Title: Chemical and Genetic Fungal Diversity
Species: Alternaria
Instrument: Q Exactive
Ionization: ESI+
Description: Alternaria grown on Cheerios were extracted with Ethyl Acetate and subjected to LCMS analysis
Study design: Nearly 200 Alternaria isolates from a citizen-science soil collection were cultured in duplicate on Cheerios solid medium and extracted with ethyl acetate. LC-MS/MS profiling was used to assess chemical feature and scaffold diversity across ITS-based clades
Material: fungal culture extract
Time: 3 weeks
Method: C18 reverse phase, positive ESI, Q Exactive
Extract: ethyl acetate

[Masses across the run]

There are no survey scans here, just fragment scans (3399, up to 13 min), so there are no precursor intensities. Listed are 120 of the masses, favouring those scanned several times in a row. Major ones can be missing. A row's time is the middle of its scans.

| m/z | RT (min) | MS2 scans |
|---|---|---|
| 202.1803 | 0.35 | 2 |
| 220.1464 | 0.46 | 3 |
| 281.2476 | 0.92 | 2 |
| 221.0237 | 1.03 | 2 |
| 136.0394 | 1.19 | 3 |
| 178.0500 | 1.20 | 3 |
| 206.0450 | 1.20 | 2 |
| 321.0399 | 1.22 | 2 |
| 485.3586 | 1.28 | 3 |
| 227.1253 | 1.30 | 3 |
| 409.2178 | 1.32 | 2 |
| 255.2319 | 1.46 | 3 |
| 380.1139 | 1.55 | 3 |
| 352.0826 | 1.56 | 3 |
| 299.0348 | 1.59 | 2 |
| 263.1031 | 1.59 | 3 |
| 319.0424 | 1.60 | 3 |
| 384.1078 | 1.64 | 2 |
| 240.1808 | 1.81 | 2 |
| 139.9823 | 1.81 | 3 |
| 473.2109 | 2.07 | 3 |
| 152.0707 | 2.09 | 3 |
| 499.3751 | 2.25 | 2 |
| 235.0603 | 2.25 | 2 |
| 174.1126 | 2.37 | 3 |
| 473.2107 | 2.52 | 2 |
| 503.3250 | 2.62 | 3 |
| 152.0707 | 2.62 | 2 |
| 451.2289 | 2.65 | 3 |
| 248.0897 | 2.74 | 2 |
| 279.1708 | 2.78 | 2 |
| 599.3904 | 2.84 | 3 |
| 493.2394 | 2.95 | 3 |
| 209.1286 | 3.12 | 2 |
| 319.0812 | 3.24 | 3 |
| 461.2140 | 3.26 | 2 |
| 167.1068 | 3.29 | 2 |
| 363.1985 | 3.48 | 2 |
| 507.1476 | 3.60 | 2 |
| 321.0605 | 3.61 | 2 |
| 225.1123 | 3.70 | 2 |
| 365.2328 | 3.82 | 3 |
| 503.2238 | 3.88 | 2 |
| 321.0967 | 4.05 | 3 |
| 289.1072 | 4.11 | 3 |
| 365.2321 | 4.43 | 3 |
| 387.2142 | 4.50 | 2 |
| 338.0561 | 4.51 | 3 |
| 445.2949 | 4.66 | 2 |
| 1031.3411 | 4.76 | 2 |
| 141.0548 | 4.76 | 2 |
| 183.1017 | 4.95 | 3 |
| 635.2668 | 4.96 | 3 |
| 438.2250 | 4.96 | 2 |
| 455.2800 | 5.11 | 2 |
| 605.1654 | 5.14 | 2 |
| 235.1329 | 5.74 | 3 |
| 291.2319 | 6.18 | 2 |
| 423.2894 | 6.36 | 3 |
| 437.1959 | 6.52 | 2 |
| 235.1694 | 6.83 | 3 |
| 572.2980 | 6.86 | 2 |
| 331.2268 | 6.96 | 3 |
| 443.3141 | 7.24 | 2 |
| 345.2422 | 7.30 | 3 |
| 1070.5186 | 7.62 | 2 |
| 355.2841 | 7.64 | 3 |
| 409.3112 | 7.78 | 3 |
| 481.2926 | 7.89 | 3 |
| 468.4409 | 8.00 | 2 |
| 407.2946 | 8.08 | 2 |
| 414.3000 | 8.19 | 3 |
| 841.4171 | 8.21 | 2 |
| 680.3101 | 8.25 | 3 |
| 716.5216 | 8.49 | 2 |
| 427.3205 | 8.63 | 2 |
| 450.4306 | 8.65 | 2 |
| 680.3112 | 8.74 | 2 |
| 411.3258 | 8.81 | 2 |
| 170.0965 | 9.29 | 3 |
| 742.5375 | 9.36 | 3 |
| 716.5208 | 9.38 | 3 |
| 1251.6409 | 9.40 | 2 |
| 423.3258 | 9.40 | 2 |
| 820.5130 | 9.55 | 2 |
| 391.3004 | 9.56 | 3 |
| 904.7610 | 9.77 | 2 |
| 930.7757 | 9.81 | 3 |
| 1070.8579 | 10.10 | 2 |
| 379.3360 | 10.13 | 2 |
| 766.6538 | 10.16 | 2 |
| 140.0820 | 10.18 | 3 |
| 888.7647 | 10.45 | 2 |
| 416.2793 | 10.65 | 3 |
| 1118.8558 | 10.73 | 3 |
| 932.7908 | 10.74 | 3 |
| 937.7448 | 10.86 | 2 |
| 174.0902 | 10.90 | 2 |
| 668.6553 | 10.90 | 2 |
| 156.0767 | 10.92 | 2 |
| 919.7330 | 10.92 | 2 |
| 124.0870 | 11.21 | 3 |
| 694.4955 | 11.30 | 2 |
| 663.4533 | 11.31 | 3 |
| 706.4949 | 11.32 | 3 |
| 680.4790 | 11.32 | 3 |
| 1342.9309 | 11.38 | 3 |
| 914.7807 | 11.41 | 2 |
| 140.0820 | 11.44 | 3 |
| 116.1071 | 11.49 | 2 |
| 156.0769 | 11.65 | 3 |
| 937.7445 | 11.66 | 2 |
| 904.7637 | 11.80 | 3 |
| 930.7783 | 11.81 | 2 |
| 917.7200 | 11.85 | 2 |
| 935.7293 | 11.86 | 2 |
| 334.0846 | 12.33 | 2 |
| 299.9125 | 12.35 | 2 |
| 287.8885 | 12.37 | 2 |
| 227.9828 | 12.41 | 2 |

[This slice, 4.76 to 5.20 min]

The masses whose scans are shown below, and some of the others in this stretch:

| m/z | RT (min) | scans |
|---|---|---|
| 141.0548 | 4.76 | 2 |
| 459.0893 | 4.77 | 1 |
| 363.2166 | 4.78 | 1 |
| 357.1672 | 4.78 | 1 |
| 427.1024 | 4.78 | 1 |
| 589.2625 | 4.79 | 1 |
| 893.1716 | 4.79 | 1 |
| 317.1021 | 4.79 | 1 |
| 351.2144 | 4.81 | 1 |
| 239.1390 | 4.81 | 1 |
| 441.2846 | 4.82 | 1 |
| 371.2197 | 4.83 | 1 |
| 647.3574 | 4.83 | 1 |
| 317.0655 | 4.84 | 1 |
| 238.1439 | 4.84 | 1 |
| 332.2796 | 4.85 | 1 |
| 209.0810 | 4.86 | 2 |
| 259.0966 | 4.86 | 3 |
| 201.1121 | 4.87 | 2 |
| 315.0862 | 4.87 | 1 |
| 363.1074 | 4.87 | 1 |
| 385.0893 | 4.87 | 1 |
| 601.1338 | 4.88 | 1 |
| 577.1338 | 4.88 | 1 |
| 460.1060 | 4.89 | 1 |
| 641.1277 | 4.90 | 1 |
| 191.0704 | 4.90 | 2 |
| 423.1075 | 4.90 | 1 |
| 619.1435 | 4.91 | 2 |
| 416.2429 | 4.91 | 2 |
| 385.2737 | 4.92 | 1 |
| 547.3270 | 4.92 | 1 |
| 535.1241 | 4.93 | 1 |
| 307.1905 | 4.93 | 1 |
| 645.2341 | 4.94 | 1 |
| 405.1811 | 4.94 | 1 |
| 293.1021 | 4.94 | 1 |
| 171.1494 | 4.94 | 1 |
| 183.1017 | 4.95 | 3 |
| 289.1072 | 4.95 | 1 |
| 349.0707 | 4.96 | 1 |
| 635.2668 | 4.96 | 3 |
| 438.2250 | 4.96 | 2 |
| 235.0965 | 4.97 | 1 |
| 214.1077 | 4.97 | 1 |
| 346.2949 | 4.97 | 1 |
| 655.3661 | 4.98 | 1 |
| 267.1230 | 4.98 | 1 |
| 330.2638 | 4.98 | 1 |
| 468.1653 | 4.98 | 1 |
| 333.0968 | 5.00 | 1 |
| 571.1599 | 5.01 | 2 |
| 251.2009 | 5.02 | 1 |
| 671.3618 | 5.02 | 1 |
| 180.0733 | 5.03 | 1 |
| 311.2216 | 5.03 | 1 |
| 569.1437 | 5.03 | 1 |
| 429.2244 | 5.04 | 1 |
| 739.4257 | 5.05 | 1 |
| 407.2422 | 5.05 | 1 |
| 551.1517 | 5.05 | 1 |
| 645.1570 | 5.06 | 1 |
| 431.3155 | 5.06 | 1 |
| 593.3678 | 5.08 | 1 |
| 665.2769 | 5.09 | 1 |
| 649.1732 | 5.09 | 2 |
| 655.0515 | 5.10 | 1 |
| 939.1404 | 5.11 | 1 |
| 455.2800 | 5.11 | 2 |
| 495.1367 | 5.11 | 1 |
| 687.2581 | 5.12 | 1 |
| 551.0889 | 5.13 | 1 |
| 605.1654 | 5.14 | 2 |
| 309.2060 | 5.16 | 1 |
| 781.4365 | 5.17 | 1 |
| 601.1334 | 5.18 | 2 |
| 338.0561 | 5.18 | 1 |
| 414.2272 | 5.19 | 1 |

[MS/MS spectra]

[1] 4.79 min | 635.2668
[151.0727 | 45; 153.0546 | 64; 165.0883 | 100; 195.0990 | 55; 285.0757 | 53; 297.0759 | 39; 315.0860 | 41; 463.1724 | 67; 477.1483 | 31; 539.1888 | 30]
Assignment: Low-mass fragments fit 153.0546 C8H9O3+.

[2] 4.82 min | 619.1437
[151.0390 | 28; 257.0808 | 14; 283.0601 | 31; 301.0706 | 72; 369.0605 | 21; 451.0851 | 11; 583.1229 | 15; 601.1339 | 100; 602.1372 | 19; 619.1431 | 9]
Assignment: Best ion formula, uncertain: C32H27O13+. This ion alone may not settle the call. Estimated probability 0.62.
Peaks:
619.1431: C32H27O13+ precursor
601.1339: C32H25O12+
583.1229: C32H23O11+
369.0605: C19H13O8+
301.0706: C16H13O6+
283.0601: C16H11O5+
257.0808: C15H13O4+
151.0390: C8H7O3+

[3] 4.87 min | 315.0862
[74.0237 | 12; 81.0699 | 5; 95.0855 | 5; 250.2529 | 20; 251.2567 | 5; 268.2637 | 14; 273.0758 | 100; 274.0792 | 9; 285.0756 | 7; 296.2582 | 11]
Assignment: C17H15O6+; most likely C17H14O6 as [M+H]+. No structure assigned. Estimated probability 0.80.
Peaks:
285.0756: C16H13O5+
273.0758: C15H13O5+
81.0699: C6H9+

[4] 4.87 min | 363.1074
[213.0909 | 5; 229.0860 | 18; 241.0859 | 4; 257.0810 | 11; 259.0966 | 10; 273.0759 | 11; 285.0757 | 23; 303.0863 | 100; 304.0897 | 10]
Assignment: C18H19O8+; most likely C18H18O8 as [M+H]+. No structure assigned. Estimated probability 1.00.
Ranked candidates for C18H18O8 [M+H]+:
COc1cc(O)c(Oc2cc(C)cc(O)c2C(=O)O)c(COC(C)=O)c1 (in silico) (0.09)
COc1cc(O)c(Oc2cc(C)cc(OC(C)=O)c2C(=O)O)c(CO)c1 (in silico) (0.05)
something else (0.86)
Peaks:
303.0863: C16H15O6+
285.0757: C16H13O5+
273.0759: C15H13O5+
259.0966: C15H15O4+
257.0810: C15H13O4+
229.0860: C14H13O3+
213.0909: C14H13O2+

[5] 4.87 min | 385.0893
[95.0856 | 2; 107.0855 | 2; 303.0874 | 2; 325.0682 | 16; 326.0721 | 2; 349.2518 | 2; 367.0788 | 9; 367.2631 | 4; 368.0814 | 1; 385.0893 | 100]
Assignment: Elutes with scan 4, and together they fit one molecule, C18H18O8, as [M+H]+ there and [M+Na]+ here. That would make the ion C18H18NaO8+.
Ranked candidates for C18H18O8 [M+Na]+:
COc1cc(O)c(Oc2cc(C)cc(O)c2C(=O)O)c(COC(C)=O)c1 (in silico) (0.11)
something else (0.89)
Peaks:
385.0893: C18H18NaO8+ precursor
367.0788: C18H16NaO7+
325.0682: C16H14NaO6+
303.0874: C16H15O6+
107.0855: C8H11+
95.0856: C7H11+

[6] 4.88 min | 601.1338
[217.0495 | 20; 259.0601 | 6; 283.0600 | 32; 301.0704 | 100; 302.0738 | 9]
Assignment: Ion formula C32H25O12+; adduct and structure open. Estimated probability 0.94.
Peaks:
301.0704: C16H13O6+
283.0600: C16H11O5+
259.0601: C14H11O5+
217.0495: C12H9O4+

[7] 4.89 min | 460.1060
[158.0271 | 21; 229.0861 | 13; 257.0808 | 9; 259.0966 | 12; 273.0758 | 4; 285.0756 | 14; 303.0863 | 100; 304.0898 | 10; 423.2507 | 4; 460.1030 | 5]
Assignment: Candidate ion formulas, none certain: C22H22NO8S+ 0.89. If right, neutral C22H21NO8S, [M+H]+. Under C22H22NO8S+: assigned product ions: 303.0863 C16H15O6+, 285.0756 C16H13O5+, 273.0758 C15H13O5+, 259.0966 C15H15O4+, 257.0808 C15H13O4+, 229.0861 C14H13O3+, 158.0271 C6H8NO2S+.

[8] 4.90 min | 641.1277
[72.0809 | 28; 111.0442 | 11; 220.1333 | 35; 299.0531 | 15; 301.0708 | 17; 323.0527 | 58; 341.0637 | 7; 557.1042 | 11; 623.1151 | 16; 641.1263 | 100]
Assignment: The ion is best explained as C23H27F2N2O17+.
Peaks:
641.1263: C23H27F2N2O17+ precursor
623.1151: C23H25F2N2O16+
557.1042: C22H22FN2O14+
301.0708: C16H13O6+
220.1333: C13H18NO2+
111.0442: C6H7O2+
72.0809: C4H10N+

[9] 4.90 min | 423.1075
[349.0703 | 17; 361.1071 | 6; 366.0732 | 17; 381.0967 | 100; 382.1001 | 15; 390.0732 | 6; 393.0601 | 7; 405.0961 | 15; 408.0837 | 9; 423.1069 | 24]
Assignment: Ion formula C23H19O8+; adduct and structure open. Estimated probability 0.99.
Peaks:
423.1069: C23H19O8+ precursor
405.0961: C23H17O7+
393.0601: C21H13O8+
381.0967: C21H17O7+
366.0732: C20H14O7+•
361.1071: C22H17O5+
349.0703: C20H13O6+

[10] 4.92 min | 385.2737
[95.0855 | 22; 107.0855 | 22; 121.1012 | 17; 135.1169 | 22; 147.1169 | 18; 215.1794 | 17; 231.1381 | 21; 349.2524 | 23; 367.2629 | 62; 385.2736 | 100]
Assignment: Ion formula C25H37O3+; adduct and structure open. Estimated probability 1.00.
Peaks:
385.2736: C25H37O3+ precursor
367.2629: C25H35O2+
349.2524: C25H33O+
231.1381: C15H19O2+
215.1794: C16H23+
147.1169: C11H15+
135.1169: C10H15+
121.1012: C9H13+
107.0855: C8H11+
95.0855: C7H11+

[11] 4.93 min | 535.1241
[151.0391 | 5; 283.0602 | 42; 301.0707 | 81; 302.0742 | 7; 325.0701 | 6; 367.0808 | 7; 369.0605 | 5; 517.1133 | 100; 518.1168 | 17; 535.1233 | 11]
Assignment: C28H23O11+; most likely C28H22O11 as [M+H]+. No structure assigned. Estimated probability 0.90.
Peaks:
535.1233: C28H23O11+ precursor
517.1133: C28H21O10+
369.0605: C19H13O8+
367.0808: C20H15O7+
325.0701: C18H13O6+
301.0707: C16H13O6+
283.0602: C16H11O5+
151.0391: C8H7O3+

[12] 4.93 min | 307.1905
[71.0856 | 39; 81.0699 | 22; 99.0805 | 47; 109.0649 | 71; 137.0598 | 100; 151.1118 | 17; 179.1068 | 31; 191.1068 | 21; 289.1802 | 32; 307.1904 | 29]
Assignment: Ion formula C18H27O4+; adduct and structure open. Estimated probability 1.00.
Peaks:
307.1904: C18H27O4+ precursor
289.1802: C18H25O3+
191.1068: C12H15O2+
179.1068: C11H15O2+
151.1118: C10H15O+
137.0598: C8H9O2+
109.0649: C7H9O+
99.0805: C6H11O+
81.0699: C6H9+
71.0856: C5H11+

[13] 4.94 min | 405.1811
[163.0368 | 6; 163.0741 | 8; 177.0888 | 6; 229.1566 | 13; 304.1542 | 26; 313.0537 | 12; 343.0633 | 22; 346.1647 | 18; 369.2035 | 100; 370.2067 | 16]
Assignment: C21H31ClNaO4+; most likely C21H31ClO4 as [M+Na]+. No structure assigned. A better scan would help confirm this. Estimated probability 0.86.
Peaks:
369.2035: C21H30NaO4+
229.1566: C14H22NaO+
177.0888: C9H14NaO2+
163.0368: C7H8NaO3+

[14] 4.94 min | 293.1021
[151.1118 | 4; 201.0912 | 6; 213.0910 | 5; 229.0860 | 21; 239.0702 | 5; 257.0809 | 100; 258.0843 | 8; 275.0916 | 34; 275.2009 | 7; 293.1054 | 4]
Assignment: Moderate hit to Altenuene, COc1cc(O)c2c(c1)C1=CC(O)C(O)CC1(C)OC2=O; C15H16O6 as [M+H]+. The formula is firmer than the structure. Class: Organoheterocyclic compounds > Benzopyrans.
Peaks:
293.1054: C15H17O6+ precursor
275.0916: C15H15O5+
257.0809: C15H13O4+
239.0702: C15H11O3+
229.0860: C14H13O3+
213.0910: C14H13O2+
201.0912: C13H13O2+

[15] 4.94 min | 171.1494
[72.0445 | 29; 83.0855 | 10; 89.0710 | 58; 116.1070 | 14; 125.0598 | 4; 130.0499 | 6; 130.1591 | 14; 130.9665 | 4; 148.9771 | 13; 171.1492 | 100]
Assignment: C9H19N2O+; most likely C9H18N2O as [M+H]+. No structure assigned. Estimated probability 0.93.
Peaks:
171.1492: C9H19N2O+ precursor
116.1070: C6H14NO+
89.0710: C3H9N2O+
83.0855: C6H11+
72.0445: C3H6NO+

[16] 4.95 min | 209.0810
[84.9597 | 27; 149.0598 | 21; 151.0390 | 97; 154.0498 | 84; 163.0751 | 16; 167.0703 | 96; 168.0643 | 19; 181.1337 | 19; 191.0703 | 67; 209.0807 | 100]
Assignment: C11H13O4+; most likely C11H12O4 as [M+H]+. No structure assigned. Estimated probability 0.91.
Ranked candidates for C11H12O4 [M+H]+:
Cc1cc(O)cc2c1C(=O)CC(C)(O)O2 (in silico) (0.06)
1-(2,4-dihydroxy-6-methylphenyl)butane-1,3-dione, CC(=O)CC(=O)c1c(C)cc(O)cc1O (0.05)
2,5-dihydroxy-2,8-dimethyl-3H-chromen-4-one, Cc1ccc(O)c2c1OC(C)(O)CC2=O (0.04)
something else (0.85)
Peaks:
209.0807: C11H13O4+ precursor
191.0703: C11H11O3+
167.0703: C9H11O3+
163.0751: C10H11O2+
151.0390: C8H7O3+
149.0598: C9H9O2+

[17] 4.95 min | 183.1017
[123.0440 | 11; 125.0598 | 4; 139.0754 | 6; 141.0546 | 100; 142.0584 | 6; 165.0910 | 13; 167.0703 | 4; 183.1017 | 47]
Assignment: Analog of 2-Methyl-5-(prop-1-en-2-yl)cyclohex-3-enone (C=C(C)C1C=CC(C)C(=O)C1); mass difference +31.9898, +O2. 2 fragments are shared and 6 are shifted. That gives C10H14O3 ([M+H]+). Suggests two more oxygens. The scaffold is a hypothesis.
Peaks:
183.1017: C10H15O3+ precursor
165.0910: C10H13O2+
141.0546: C7H9O3+
139.0754: C8H11O2+
125.0598: C7H9O2+
123.0440: C7H7O2+

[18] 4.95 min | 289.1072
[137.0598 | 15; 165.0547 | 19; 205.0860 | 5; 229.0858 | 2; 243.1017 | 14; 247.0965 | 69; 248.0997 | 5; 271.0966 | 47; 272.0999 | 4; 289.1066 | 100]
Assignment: C16H17O5+; most likely C16H16O5 as [M+H]+. No structure assigned. Estimated probability 0.94.
Ranked candidates for C16H16O5 [M+H]+:
COc1cc(O)cc2cc3c(c(O)c12)C(=O)CC(C)(O)C3 (0.06)
Torosachrysone, COc1cc(O)c2c(O)c3c(cc2c1)CC(C)(O)CC3=O (0.04)
something else (0.90)
Peaks:
289.1066: C16H17O5+ precursor
271.0966: C16H15O4+
247.0965: C14H15O4+
243.1017: C15H15O3+
205.0860: C12H13O3+
165.0547: C9H9O3+
137.0598: C8H9O2+

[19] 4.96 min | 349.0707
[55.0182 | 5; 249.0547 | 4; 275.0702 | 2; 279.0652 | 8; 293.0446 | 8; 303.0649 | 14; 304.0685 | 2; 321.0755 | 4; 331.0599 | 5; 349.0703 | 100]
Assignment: Ion formula C20H13O6+; adduct and structure open. Estimated probability 1.00.
Peaks:
349.0703: C20H13O6+ precursor
331.0599: C20H11O5+
321.0755: C19H13O5+
303.0649: C19H11O4+
293.0446: C17H9O5+
279.0652: C17H11O4+
275.0702: C18H11O3+
249.0547: C16H9O3+
55.0182: C3H3O+

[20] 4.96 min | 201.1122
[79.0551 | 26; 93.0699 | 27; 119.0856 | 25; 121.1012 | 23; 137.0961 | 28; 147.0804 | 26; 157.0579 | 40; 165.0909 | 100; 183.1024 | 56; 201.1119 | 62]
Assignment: C10H17O4+; most likely C10H16O4 as [M+H]+. No structure assigned. Estimated probability 0.89.
Peaks:
201.1119: C10H17O4+ precursor
183.1024: C10H15O3+
165.0909: C10H13O2+
147.0804: C10H11O+
137.0961: C9H13O+
121.1012: C9H13+
119.0856: C9H11+
93.0699: C7H9+
79.0551: C6H7+

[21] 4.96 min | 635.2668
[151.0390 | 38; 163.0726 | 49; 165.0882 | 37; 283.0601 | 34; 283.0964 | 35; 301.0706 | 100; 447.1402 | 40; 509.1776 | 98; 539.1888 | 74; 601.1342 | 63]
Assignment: Unknown.

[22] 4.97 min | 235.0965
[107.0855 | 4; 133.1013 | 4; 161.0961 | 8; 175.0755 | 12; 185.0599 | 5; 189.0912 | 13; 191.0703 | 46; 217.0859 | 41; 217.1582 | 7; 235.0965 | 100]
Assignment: C13H15O4+; most likely C13H14O4 as [M+H]+. No structure assigned. Estimated probability 0.81.
Peaks:
235.0965: C13H15O4+ precursor
217.0859: C13H13O3+
191.0703: C11H11O3+
189.0912: C12H13O2+
185.0599: C12H9O2+
175.0755: C11H11O2+
161.0961: C11H13O+
133.1013: C10H13+
107.0855: C8H11+

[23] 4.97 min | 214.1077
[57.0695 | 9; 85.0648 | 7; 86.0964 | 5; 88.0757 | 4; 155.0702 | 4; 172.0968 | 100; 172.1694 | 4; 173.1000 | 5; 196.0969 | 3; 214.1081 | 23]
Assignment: Ion formula C10H16NO4+; adduct and structure open. Estimated probability 1.00.
Peaks:
214.1081: C10H16NO4+ precursor
172.0968: C8H14NO3+
155.0702: C8H11O3+
88.0757: C4H10NO+
86.0964: C5H12N+
85.0648: C5H9O+
57.0695: C4H9+

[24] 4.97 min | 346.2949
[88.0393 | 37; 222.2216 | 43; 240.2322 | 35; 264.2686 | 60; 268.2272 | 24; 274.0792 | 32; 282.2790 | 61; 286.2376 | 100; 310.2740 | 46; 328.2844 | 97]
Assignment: C19H40NO4+; most likely C19H39NO4 as [M+H]+. No structure assigned. Estimated probability 0.86.
Peaks:
328.2844: C19H38NO3+
310.2740: C19H36NO2+
286.2376: C16H32NO3+
282.2790: C18H36NO+
268.2272: C16H30NO2+
264.2686: C18H34N+
240.2322: C15H30NO+
88.0393: C3H6NO2+

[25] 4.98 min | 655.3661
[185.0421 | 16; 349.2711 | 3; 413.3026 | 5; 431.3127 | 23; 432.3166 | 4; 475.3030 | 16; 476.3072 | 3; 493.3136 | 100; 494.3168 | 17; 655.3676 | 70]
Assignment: C32H56NaO12+; most likely C32H56O12 as [M+Na]+. No structure assigned. Estimated probability 0.94. Likely class: Prenol lipids.
Peaks:
655.3676: C32H56NaO12+ precursor
493.3136: C26H46NaO7+
475.3030: C26H44NaO6+
431.3127: C25H44NaO4+
413.3026: C25H42NaO3+
185.0421: C6H10NaO5+

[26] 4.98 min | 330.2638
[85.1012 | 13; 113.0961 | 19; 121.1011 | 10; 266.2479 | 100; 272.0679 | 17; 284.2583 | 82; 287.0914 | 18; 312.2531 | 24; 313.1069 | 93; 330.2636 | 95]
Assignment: C18H36NO4+; most likely C18H35NO4 as [M+H]+. No structure assigned. Estimated probability 0.93.
Ranked candidates for C18H35NO4 [M+H]+:
2-aminooctadecanedioic acid, NC(CCCCCCCCCCCCCCCC(=O)O)C(=O)O (0.18)
something else (0.82)
Peaks:
330.2636: C18H36NO4+ precursor
312.2531: C18H34NO3+
284.2583: C17H34NO2+
266.2479: C17H32NO+
121.1011: C9H13+
113.0961: C7H13O+
85.1012: C6H13+

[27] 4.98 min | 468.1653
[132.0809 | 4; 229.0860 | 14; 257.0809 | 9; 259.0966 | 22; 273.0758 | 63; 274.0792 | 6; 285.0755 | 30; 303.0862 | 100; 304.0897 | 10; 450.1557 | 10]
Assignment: C25H26NO8+; most likely C25H25NO8 as [M+H]+. No structure assigned. Estimated probability 0.98.
Peaks:
450.1557: C25H24NO7+
303.0862: C16H15O6+
285.0755: C16H13O5+
273.0758: C15H13O5+
259.0966: C15H15O4+
257.0809: C15H13O4+
229.0860: C14H13O3+

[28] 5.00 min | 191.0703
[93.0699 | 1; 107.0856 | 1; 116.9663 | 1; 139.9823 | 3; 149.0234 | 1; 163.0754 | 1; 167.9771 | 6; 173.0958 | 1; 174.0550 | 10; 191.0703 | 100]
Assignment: Ion formula C11H11O3+; adduct and structure open. A better scan would help confirm this.

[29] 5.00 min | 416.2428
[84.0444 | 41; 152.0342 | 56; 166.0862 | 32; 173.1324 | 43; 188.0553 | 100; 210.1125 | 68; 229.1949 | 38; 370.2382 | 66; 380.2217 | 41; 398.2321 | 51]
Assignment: C24H34NO5+; most likely C24H33NO5 as [M+H]+. No structure assigned. Estimated probability 0.99.
Peaks:
398.2321: C24H32NO4+
380.2217: C24H30NO3+
370.2382: C23H32NO3+
229.1949: C17H25+
210.1125: C11H16NO3+
188.0553: C7H10NO5+
173.1324: C13H17+
166.0862: C9H12NO2+
152.0342: C7H6NO3+
84.0444: C4H6NO+

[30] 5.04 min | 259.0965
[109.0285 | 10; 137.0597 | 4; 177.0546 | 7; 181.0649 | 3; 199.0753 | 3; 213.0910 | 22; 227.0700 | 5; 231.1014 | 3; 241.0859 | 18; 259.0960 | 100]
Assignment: Ion formula C15H15O4+; adduct and structure open. Estimated probability 1.00.
Peaks:
259.0960: C15H15O4+ precursor
241.0859: C15H13O3+
231.1014: C14H15O3+
227.0700: C14H11O3+
213.0910: C14H13O2+
199.0753: C13H11O2+
181.0649: C13H9O+
177.0546: C10H9O3+
137.0597: C8H9O2+
109.0285: C6H5O2+

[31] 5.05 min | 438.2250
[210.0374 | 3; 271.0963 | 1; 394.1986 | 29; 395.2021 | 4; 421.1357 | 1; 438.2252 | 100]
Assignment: Appears at about the same time as scan 29, and the two masses fit one molecule, C24H33NO5, as [M+H]+ there and [M+Na]+ here. The ion is then C24H33NNaO5+.
Peaks:
438.2252: C24H33NNaO5+ precursor
394.1986: C22H29NNaO4+
210.0374: C7H9NNaO5+

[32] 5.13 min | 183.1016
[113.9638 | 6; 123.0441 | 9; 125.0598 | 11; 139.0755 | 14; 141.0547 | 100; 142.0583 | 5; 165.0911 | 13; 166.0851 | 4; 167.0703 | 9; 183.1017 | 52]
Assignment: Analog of 2-Methyl-5-(prop-1-en-2-yl)cyclohex-3-enone (C=C(C)C1C=CC(C)C(=O)C1); mass difference +31.9898, +O2. (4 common, 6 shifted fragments) So [M+H]+ of C10H14O3. The formula is firmer than the structure.
Peaks:
183.1017: C10H15O3+ precursor
165.0911: C10H13O2+
141.0547: C7H9O3+
139.0755: C8H11O2+
125.0598: C7H9O2+
123.0441: C7H7O2+

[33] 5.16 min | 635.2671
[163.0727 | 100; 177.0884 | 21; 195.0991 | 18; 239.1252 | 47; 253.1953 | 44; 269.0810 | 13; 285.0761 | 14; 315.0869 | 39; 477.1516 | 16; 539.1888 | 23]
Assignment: Candidate ion formulas, none certain: C30H44NaO13+ 0.30.

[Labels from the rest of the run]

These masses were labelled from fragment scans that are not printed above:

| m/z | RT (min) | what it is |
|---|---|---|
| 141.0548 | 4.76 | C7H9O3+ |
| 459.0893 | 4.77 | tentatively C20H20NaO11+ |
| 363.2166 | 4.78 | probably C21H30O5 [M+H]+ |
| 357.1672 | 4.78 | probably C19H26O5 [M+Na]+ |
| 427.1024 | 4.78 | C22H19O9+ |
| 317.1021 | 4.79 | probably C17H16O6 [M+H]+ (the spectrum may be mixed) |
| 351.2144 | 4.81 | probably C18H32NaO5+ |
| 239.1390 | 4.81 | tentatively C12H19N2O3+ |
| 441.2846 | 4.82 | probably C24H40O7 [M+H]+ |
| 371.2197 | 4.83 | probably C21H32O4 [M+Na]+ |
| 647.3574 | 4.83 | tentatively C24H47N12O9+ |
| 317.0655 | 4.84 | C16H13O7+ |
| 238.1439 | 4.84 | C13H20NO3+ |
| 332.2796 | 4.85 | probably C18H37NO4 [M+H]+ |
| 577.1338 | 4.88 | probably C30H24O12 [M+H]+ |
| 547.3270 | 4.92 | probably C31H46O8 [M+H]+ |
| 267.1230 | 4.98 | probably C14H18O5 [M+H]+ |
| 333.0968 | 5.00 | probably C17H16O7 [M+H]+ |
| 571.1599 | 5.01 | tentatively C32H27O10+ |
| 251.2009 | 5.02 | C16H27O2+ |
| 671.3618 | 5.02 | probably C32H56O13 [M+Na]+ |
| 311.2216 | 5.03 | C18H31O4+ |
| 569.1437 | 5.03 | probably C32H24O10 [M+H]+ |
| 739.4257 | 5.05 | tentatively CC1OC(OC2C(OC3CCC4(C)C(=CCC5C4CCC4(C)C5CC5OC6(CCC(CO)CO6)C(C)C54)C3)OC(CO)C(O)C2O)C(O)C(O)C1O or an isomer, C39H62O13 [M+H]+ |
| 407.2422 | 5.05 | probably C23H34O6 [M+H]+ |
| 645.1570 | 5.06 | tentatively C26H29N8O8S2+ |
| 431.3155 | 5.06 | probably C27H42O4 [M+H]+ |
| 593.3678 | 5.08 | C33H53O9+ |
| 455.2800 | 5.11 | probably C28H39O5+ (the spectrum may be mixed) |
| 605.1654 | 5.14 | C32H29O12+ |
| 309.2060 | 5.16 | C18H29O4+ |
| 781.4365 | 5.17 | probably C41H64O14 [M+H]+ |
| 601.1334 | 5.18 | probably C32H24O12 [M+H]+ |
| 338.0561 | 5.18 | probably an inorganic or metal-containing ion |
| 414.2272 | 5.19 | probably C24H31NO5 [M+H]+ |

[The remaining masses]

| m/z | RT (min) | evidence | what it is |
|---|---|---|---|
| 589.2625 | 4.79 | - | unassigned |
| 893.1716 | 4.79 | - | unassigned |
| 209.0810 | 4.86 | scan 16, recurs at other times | probably C11H12O4 [M+H]+ (perhaps background, or a peak's tail) |
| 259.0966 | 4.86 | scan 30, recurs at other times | C15H15O4+ (perhaps background, or a peak's tail) |
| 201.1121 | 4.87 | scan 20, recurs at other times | probably C10H16O4 [M+H]+ (perhaps background, or a peak's tail) |
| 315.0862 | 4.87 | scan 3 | probably C17H14O6 [M+H]+ |
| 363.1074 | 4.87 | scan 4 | probably C18H18O8 [M+H]+ |
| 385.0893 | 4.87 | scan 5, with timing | probably [M+Na]+ of the molecule that gives 363.1074 (C18H18O8) |
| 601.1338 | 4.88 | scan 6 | C32H25O12+ |
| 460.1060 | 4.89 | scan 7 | unassigned |
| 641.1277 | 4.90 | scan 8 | C23H27F2N2O17+ |
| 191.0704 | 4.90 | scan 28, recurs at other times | probably C11H11O3+ (perhaps background, or a peak's tail) |
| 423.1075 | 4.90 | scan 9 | C23H19O8+ |
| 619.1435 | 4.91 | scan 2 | tentatively C32H27O13+ |
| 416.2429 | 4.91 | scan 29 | probably C24H33NO5 [M+H]+ |
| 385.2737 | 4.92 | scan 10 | C25H37O3+ |
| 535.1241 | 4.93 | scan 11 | probably C28H22O11 [M+H]+ |
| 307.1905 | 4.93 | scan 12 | C18H27O4+ |
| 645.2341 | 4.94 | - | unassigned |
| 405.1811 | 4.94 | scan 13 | probably C21H31ClO4 [M+Na]+ |
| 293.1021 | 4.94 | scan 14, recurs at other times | tentatively Altenuene or an isomer, C15H16O6 [M+H]+ (perhaps background, or a peak's tail) |
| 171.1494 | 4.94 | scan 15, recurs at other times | probably C9H18N2O [M+H]+ (perhaps background, or a peak's tail) |
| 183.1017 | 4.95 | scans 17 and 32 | probably C10H14O3 [M+H]+ |
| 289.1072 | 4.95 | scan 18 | probably C16H16O5 [M+H]+ |
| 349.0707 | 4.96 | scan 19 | C20H13O6+ |
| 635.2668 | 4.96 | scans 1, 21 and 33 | unassigned |
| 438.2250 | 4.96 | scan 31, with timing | probably [M+Na]+ of the molecule that gives 416.2429 (C24H33NO5) |
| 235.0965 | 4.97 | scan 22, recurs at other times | probably C13H14O4 [M+H]+ (perhaps background, or a peak's tail) |
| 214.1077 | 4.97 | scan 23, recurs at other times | C10H16NO4+ (perhaps background, or a peak's tail) |
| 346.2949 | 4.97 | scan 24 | probably C19H39NO4 [M+H]+ |
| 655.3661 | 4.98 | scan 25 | probably C32H56O12 [M+Na]+ |
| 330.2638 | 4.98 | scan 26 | probably C18H35NO4 [M+H]+ |
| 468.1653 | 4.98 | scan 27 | probably C25H25NO8 [M+H]+ |
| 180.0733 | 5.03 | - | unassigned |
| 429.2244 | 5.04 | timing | probably [M+Na]+ of the molecule that gives 407.2422 (C23H34O6) |
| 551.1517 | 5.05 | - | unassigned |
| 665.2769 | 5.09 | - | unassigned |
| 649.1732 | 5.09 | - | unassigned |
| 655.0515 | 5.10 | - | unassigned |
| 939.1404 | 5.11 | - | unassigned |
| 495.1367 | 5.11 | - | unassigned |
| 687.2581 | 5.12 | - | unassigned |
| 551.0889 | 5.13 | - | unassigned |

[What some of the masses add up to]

- At 4.87 min, 2 masses probably come from one molecule, C18H18O8: 363.1074 [M+H]+ and 385.0893 [M+Na]+.
- At 4.91 min, 2 masses probably come from one molecule, C24H33NO5: 416.2429 [M+H]+ and 438.2250 [M+Na]+.
- At 5.05 min, 2 masses probably come from one molecule, C23H34O6: 407.2422 [M+H]+ and 429.2244 [M+Na]+.